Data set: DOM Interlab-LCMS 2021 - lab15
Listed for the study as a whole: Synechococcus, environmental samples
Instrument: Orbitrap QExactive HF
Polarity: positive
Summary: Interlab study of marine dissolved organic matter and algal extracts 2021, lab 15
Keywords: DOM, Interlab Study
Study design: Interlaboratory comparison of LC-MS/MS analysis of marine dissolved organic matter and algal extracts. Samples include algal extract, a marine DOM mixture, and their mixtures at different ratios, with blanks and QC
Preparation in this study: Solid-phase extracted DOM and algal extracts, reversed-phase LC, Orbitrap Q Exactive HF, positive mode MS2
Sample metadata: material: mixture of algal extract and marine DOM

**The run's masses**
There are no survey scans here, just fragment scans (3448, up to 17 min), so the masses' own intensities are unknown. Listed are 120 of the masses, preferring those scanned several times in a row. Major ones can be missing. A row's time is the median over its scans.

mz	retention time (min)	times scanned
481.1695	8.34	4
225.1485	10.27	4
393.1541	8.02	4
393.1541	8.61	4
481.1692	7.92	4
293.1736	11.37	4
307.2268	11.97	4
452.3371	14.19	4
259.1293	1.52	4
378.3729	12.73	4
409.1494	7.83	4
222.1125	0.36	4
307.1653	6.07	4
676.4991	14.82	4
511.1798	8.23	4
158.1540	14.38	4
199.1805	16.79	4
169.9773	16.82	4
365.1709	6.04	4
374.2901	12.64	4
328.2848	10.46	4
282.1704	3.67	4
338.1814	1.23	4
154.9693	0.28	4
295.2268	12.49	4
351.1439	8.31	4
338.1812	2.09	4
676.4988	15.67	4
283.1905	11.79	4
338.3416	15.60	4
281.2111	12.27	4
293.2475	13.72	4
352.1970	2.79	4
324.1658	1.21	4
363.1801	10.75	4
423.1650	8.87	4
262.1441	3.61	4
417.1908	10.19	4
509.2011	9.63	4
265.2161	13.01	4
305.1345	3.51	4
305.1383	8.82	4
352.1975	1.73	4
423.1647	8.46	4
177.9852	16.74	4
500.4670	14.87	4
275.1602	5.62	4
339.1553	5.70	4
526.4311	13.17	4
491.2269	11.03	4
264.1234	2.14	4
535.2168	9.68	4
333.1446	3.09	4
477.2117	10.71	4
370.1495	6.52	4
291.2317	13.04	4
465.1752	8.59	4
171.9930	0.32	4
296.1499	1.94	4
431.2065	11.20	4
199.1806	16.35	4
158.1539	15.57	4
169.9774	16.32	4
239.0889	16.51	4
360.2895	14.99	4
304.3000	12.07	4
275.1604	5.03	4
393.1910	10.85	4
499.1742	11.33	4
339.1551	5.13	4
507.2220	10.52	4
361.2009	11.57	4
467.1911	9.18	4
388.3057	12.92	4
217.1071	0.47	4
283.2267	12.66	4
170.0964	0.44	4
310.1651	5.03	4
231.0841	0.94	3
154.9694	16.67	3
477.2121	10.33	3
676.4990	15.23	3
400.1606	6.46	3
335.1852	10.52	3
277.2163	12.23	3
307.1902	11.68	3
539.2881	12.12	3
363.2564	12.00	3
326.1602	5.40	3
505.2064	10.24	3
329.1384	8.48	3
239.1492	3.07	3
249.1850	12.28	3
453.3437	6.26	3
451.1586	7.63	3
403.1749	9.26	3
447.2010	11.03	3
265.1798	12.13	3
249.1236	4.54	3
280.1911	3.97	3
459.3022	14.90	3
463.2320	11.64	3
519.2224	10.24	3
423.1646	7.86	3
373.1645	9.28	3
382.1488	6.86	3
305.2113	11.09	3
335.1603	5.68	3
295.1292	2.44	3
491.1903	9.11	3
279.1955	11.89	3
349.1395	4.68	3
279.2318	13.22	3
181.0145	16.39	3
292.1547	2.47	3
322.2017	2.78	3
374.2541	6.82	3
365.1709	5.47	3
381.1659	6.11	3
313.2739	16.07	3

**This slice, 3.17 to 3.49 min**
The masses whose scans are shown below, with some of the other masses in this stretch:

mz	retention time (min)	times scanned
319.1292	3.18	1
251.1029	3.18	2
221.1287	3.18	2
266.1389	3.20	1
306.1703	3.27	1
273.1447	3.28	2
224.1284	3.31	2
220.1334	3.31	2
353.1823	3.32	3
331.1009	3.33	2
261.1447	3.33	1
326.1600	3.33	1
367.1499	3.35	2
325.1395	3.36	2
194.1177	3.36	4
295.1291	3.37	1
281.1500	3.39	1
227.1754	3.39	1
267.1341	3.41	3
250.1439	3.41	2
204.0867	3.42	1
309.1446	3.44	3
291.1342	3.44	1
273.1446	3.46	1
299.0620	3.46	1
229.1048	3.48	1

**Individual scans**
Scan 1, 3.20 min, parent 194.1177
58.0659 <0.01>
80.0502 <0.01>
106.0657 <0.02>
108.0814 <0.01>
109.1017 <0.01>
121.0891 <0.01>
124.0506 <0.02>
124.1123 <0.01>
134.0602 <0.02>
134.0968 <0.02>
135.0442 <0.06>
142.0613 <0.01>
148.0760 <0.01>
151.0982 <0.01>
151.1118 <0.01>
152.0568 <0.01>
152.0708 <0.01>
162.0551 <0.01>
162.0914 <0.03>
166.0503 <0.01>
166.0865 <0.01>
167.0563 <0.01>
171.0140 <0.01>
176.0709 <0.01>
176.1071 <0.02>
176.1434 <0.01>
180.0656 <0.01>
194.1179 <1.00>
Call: Likely formula C11H15NO2 ([M+H]+, ion C11H16NO2+).
Annotated peaks: 194.1179: C11H16NO2+ (precursor); 176.1071: C11H14NO+; 166.0865: C9H12NO2+; 162.0914: C10H12NO+; 152.0708: C8H10NO2+; 151.1118: C10H15O+; 148.0760: C9H10NO+; 135.0442: C8H7O2+; 134.0968: C9H12N+; 134.0602: C8H8NO+; 124.1123: C8H14N+; 121.0891: C8H11N+•; 109.1017: C8H13+; 108.0814: C7H10N+; 106.0657: C7H8N+; 80.0502: C5H6N+; 58.0659: C3H8N+

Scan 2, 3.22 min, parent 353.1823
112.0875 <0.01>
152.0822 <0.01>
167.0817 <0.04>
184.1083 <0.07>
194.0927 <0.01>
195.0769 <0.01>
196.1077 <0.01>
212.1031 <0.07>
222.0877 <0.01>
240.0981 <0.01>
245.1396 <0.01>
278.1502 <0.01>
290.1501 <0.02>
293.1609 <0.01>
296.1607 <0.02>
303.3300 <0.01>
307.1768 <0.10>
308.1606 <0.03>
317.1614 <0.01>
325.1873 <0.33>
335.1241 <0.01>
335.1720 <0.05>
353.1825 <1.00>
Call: Composition C16H25N4O5+; not identified further.
Annotated peaks: 353.1825: C16H25N4O5+ (precursor); 335.1720: C16H23N4O4+; 325.1873: C15H25N4O4+; 308.1606: C15H22N3O4+; 307.1768: C15H23N4O3+; 296.1607: C14H22N3O4+; 290.1501: C15H20N3O3+; 212.1031: C9H14N3O3+; 184.1083: C8H14N3O2+; 167.0817: C8H11N2O2+

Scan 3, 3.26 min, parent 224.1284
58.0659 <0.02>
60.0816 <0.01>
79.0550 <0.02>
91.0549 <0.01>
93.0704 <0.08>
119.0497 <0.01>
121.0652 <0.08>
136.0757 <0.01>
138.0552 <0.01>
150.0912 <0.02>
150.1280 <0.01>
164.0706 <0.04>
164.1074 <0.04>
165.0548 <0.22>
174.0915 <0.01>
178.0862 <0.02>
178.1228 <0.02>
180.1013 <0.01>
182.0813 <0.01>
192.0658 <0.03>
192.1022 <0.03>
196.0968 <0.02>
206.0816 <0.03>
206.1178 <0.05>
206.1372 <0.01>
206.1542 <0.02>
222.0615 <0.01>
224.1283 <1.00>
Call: Composition C12H18NO3+; not identified further.
Annotated peaks: 224.1283: C12H18NO3+ (precursor); 206.1178: C12H16NO2+; 196.0968: C10H14NO3+; 192.1022: C11H14NO2+; 182.0813: C9H12NO3+; 180.1013: C10H14NO2+; 178.1228: C11H16NO+; 178.0862: C10H12NO2+; 174.0915: C11H12NO+; 165.0548: C9H9O3+; 164.1074: C10H14NO+; 164.0706: C9H10NO2+; 150.1280: C10H16N+; 150.0912: C9H12NO+; 138.0552: C7H8NO2+; 136.0757: C8H10NO+; 121.0652: C8H9O+; 93.0704: C7H9+; 79.0550: C6H7+; 60.0816: C3H10N+; 58.0659: C3H8N+

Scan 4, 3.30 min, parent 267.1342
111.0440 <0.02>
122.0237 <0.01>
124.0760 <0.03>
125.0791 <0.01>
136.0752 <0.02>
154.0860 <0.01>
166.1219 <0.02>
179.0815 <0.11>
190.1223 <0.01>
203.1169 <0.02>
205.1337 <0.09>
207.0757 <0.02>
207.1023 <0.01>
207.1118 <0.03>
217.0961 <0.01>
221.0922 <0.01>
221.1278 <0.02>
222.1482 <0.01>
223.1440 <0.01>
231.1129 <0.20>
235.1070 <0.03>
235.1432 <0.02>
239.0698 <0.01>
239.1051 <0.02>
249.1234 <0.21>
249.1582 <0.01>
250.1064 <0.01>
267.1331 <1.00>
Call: Composition C13H19N2O4+; not identified further.
Annotated peaks: 267.1331: C13H19N2O4+ (precursor); 249.1234: C13H17N2O3+; 231.1129: C13H15N2O2+; 207.1023: C12H15O3+; 205.1337: C12H17N2O+; 179.0815: C9H11N2O2+; 136.0752: C8H10NO+; 124.0760: C7H10NO+; 122.0237: C6H4NO2+; 111.0440: C6H7O2+

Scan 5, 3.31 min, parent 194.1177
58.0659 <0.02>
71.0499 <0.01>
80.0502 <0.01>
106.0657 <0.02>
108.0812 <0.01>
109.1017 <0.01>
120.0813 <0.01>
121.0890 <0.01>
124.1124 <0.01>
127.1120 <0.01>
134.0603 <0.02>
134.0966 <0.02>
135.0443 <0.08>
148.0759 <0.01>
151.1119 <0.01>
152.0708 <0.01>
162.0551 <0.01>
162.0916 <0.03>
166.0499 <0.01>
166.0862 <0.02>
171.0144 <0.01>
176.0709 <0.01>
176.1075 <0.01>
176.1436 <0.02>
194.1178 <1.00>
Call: Composition C11H16NO2+; not identified further.
Annotated peaks: 194.1178: C11H16NO2+ (precursor); 176.1075: C11H14NO+; 166.0862: C9H12NO2+; 162.0916: C10H12NO+; 152.0708: C8H10NO2+; 151.1119: C10H15O+; 148.0759: C9H10NO+; 135.0443: C8H7O2+; 134.0966: C9H12N+; 134.0603: C8H8NO+; 127.1120: C8H15O+; 124.1124: C8H14N+; 121.0890: C8H11N+•; 120.0813: C8H10N+; 109.1017: C8H13+; 108.0812: C7H10N+; 106.0657: C7H8N+; 80.0502: C5H6N+; 71.0499: C4H7O+; 58.0659: C3H8N+

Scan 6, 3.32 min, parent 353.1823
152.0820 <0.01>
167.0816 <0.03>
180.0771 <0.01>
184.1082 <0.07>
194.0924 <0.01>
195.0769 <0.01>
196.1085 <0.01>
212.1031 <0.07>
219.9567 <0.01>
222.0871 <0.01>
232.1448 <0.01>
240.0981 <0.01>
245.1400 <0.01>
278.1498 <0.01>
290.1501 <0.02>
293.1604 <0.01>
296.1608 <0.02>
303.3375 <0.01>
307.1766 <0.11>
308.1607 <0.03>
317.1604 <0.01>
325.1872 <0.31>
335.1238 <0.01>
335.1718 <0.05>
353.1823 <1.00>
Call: Composition C16H25N4O5+; not identified further.
Annotated peaks: 353.1823: C16H25N4O5+ (precursor); 335.1718: C16H23N4O4+; 325.1872: C15H25N4O4+; 308.1607: C15H22N3O4+; 307.1766: C15H23N4O3+; 296.1608: C14H22N3O4+; 290.1501: C15H20N3O3+; 212.1031: C9H14N3O3+; 195.0769: C9H11N2O3+; 184.1082: C8H14N3O2+; 167.0816: C8H11N2O2+

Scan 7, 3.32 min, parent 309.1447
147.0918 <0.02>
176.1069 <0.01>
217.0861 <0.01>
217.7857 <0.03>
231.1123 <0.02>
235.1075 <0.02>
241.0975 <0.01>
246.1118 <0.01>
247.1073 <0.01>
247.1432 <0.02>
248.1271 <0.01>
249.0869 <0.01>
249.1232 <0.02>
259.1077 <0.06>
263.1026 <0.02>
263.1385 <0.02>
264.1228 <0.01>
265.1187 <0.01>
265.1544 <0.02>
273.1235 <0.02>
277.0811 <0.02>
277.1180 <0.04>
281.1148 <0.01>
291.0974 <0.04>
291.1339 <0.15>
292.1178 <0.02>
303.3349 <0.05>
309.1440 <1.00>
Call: Ion formula probably C15H21N2O5+.
Annotated peaks: 309.1440: C15H21N2O5+ (precursor); 292.1178: C15H18NO5+; 291.1339: C15H19N2O4+; 281.1148: C13H17N2O5+; 277.1180: C14H17N2O4+; 273.1235: C15H17N2O3+; 265.1544: C14H21N2O3+; 265.1187: C13H17N2O4+; 264.1228: C14H18NO4+; 263.1385: C14H19N2O3+; 263.1026: C13H15N2O4+; 259.1077: C14H15N2O3+; 249.1232: C13H17N2O3+; 249.0869: C12H13N2O4+; 247.1073: C13H15N2O3+; 241.0975: C14H13N2O2+; 235.1075: C12H15N2O3+; 231.1123: C13H15N2O2+; 217.0861: C13H13O3+; 176.1069: C11H14NO+; 147.0918: C9H11N2+

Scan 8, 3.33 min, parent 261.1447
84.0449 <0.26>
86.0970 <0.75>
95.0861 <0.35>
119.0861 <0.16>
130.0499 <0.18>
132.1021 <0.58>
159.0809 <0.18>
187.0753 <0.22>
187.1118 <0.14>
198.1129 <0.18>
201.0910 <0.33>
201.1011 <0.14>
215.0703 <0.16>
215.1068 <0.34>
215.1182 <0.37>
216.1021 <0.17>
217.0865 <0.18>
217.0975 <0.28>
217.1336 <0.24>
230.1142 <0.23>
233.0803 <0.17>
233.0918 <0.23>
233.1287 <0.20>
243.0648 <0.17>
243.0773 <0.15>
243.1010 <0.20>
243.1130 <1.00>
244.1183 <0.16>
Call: Ion formula probably C11H21N2O5+.

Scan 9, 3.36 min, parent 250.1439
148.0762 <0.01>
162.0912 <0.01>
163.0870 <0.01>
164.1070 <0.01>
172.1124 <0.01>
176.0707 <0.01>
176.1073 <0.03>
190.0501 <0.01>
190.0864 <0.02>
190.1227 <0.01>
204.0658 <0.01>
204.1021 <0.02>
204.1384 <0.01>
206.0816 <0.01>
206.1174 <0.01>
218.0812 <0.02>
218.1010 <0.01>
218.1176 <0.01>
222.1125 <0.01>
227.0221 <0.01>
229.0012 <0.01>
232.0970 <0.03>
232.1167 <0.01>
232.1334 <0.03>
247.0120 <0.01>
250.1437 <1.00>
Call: Composition C14H20NO3+; not identified further.
Annotated peaks: 250.1437: C14H20NO3+ (precursor); 232.1334: C14H18NO2+; 222.1125: C12H16NO3+; 218.1176: C13H16NO2+; 206.1174: C12H16NO2+; 206.0816: C11H12NO3+; 204.1384: C13H18NO+; 204.1021: C12H14NO2+; 190.1227: C12H16NO+; 190.0864: C11H12NO2+; 176.1073: C11H14NO+; 176.0707: C10H10NO2+; 172.1124: C12H14N+; 164.1070: C10H14NO+; 162.0912: C10H12NO+; 148.0762: C9H10NO+

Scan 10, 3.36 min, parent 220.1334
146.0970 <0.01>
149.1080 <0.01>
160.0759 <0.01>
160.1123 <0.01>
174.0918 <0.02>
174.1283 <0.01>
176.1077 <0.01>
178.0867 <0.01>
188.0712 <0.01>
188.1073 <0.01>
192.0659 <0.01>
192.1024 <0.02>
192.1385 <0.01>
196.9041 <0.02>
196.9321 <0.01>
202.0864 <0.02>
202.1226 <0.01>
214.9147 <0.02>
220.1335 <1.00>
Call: Composition C13H18NO2+; not identified further.
Annotated peaks: 220.1335: C13H18NO2+ (precursor); 202.1226: C13H16NO+; 192.1385: C12H18NO+; 192.1024: C11H14NO2+; 188.1073: C12H14NO+; 178.0867: C10H12NO2+; 176.1077: C11H14NO+; 174.1283: C12H16N+; 174.0918: C11H12NO+; 160.1123: C11H14N+; 160.0759: C10H10NO+; 146.0970: C10H12N+

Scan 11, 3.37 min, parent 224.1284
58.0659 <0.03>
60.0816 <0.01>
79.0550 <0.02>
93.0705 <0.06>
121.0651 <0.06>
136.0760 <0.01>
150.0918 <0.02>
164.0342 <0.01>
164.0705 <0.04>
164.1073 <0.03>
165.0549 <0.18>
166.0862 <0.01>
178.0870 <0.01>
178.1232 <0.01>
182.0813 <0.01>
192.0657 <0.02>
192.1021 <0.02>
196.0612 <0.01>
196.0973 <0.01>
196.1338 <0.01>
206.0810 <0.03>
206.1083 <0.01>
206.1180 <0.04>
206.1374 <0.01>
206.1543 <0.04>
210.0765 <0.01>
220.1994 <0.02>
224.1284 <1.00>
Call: Composition C12H18NO3+; not identified further.
Annotated peaks: 224.1284: C12H18NO3+ (precursor); 206.1180: C12H16NO2+; 196.1338: C11H18NO2+; 196.0973: C10H14NO3+; 192.1021: C11H14NO2+; 182.0813: C9H12NO3+; 178.1232: C11H16NO+; 178.0870: C10H12NO2+; 166.0862: C9H12NO2+; 165.0549: C9H9O3+; 164.1073: C10H14NO+; 164.0705: C9H10NO2+; 150.0918: C9H12NO+; 136.0760: C8H10NO+; 121.0651: C8H9O+; 93.0705: C7H9+; 79.0550: C6H7+; 60.0816: C3H10N+; 58.0659: C3H8N+

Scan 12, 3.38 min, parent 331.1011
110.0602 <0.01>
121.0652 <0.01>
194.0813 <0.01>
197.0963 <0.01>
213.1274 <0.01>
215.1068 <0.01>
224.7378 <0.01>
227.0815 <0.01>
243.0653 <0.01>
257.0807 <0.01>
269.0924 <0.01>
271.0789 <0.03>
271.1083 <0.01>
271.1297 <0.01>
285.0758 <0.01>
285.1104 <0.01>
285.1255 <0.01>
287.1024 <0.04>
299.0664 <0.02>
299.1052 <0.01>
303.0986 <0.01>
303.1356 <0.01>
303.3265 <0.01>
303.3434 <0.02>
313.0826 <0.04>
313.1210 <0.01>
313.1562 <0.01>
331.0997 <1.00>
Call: By mass alone: 121.0652 C8H9O+, 110.0602 C6H8NO+. No confident formula. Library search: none.

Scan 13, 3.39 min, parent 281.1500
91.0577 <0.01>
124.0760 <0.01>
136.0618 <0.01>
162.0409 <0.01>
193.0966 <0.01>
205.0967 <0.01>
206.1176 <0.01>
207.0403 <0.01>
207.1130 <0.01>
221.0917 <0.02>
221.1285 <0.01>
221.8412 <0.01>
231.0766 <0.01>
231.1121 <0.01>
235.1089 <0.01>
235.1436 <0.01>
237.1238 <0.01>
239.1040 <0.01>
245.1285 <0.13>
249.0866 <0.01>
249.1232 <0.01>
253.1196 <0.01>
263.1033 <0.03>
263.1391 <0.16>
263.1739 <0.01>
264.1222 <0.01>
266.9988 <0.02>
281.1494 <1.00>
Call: Composition C14H21N2O4+; not identified further.
Chance of each structure for C14H20N2O4 [M+H]+: NCCCC(NC(Cc1ccccc1)C(=O)O)C(=O)O, p=15%; 2,5-bis(propylamino)terephthalic acid, CCCNc1cc(C(=O)O)c(NCCC)cc1C(=O)O, p=9%; none of these, p=76%
Annotated peaks: 281.1494: C14H21N2O4+ (precursor); 263.1391: C14H19N2O3+; 249.1232: C13H17N2O3+; 245.1285: C14H17N2O2+; 237.1238: C12H17N2O3+; 235.1436: C13H19N2O2+; 235.1089: C12H15N2O3+; 221.1285: C12H17N2O2+; 221.0917: C11H13N2O3+; 207.1130: C11H15N2O2+; 206.1176: C12H16NO2+; 124.0760: C7H10NO+

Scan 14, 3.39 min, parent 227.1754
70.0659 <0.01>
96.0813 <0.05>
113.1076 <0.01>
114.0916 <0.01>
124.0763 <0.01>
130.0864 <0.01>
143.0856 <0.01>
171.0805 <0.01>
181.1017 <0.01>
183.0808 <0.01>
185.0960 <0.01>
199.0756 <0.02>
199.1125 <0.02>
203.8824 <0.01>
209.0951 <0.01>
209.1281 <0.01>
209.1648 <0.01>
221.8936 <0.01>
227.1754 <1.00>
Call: Ion formula probably C12H23N2O2+.

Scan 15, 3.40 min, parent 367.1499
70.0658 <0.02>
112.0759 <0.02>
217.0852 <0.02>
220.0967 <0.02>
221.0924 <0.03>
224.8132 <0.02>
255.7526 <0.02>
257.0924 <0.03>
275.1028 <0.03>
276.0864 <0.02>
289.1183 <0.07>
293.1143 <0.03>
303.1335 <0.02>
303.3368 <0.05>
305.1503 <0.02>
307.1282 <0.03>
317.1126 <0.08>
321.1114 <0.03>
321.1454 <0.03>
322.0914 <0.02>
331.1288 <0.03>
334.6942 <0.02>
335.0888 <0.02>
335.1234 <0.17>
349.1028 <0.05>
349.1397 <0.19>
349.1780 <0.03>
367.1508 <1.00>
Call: Likely formula C17H22N2O7 ([M+H]+, ion C17H23N2O7+).
Annotated peaks: 367.1508: C17H23N2O7+ (precursor); 349.1397: C17H21N2O6+; 335.1234: C16H19N2O6+; 331.1288: C17H19N2O5+; 321.1454: C16H21N2O5+; 317.1126: C16H17N2O5+; 307.1282: C15H19N2O5+; 305.1503: C16H21N2O4+; 303.1335: C16H19N2O4+; 293.1143: C14H17N2O5+; 289.1183: C15H17N2O4+; 276.0864: C14H14NO5+; 275.1028: C14H15N2O4+; 257.0924: C14H13N2O3+; 221.0924: C11H13N2O3+; 220.0967: C12H14NO3+; 112.0759: C6H10NO+; 70.0658: C4H8N+

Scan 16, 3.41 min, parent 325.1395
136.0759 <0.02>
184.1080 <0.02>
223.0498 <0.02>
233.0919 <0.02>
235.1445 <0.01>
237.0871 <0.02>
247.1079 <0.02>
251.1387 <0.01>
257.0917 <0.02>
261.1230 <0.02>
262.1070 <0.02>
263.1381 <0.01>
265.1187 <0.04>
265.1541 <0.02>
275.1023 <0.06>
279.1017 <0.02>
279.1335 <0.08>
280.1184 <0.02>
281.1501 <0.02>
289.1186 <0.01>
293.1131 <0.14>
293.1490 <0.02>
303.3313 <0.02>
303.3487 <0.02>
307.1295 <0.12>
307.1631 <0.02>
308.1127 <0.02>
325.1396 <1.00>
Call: Likely formula C15H20N2O6 ([M+H]+, ion C15H21N2O6+).
Annotated peaks: 325.1396: C15H21N2O6+ (precursor); 308.1127: C15H18NO6+; 307.1295: C15H19N2O5+; 293.1131: C14H17N2O5+; 289.1186: C15H17N2O4+; 281.1501: C14H21N2O4+; 280.1184: C14H18NO5+; 279.1335: C14H19N2O4+; 275.1023: C14H15N2O4+; 265.1187: C13H17N2O4+; 262.1070: C14H16NO4+; 261.1230: C14H17N2O3+; 257.0917: C14H13N2O3+; 251.1387: C13H19N2O3+; 247.1079: C13H15N2O3+; 237.0871: C11H13N2O4+; 235.1445: C13H19N2O2+; 233.0919: C12H13N2O3+; 223.0498: C13H7N2O2+; 136.0759: C8H10NO+

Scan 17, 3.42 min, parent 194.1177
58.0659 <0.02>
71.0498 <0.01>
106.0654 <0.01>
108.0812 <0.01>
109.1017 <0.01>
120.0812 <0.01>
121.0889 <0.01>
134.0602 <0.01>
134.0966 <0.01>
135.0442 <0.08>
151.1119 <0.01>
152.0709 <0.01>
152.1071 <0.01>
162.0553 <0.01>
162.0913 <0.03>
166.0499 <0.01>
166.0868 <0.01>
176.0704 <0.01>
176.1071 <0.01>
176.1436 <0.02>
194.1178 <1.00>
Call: Composition C11H16NO2+; not identified further.
Annotated peaks: 194.1178: C11H16NO2+ (precursor); 176.1071: C11H14NO+; 166.0868: C9H12NO2+; 162.0913: C10H12NO+; 152.1071: C9H14NO+; 152.0709: C8H10NO2+; 151.1119: C10H15O+; 135.0442: C8H7O2+; 134.0966: C9H12N+; 134.0602: C8H8NO+; 120.0812: C8H10N+; 109.1017: C8H13+; 108.0812: C7H10N+; 106.0654: C7H8N+; 71.0498: C4H7O+; 58.0659: C3H8N+

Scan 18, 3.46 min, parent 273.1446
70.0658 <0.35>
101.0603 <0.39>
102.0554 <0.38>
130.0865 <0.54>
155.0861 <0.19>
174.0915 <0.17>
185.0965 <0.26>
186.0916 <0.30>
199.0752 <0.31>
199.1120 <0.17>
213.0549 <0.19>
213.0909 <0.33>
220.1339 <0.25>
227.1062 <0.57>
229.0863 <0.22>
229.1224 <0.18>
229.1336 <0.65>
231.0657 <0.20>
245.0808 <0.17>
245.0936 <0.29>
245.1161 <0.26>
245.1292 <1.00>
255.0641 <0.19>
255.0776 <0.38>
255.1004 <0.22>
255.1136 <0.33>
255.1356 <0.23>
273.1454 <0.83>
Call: Ion formula probably C12H21N2O5+. This spectrum alone may not be enough to confirm it.

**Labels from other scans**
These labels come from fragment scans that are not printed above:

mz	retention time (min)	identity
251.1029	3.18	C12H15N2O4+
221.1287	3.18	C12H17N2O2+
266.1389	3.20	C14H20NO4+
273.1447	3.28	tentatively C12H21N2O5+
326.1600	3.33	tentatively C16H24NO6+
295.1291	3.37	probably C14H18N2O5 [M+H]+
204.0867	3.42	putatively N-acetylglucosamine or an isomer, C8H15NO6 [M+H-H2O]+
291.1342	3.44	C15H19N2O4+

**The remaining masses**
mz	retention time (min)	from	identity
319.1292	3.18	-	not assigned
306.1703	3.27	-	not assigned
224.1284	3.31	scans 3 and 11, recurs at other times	C12H18NO3+ (perhaps background, or a peak's tail)
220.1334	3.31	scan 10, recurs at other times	C13H18NO2+ (perhaps background, or a peak's tail)
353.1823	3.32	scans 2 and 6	C16H25N4O5+
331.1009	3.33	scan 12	not assigned
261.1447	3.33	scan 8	tentatively C11H21N2O5+
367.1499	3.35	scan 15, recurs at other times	probably C17H22N2O7 [M+H]+ (perhaps background, or a peak's tail)
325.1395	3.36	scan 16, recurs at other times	probably C15H20N2O6 [M+H]+ (perhaps background, or a peak's tail)
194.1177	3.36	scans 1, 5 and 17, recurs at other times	probably C11H15NO2 [M+H]+ (perhaps background, or a peak's tail)
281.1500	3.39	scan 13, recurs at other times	C14H21N2O4+ (perhaps background, or a peak's tail)
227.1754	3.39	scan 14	tentatively C12H23N2O2+
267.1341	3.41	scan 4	C13H19N2O4+
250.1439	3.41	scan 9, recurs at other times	C14H20NO3+ (perhaps background, or a peak's tail)
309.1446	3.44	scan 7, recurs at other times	tentatively C15H21N2O5+ (perhaps background, or a peak's tail)
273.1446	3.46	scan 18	tentatively C12H21N2O5+
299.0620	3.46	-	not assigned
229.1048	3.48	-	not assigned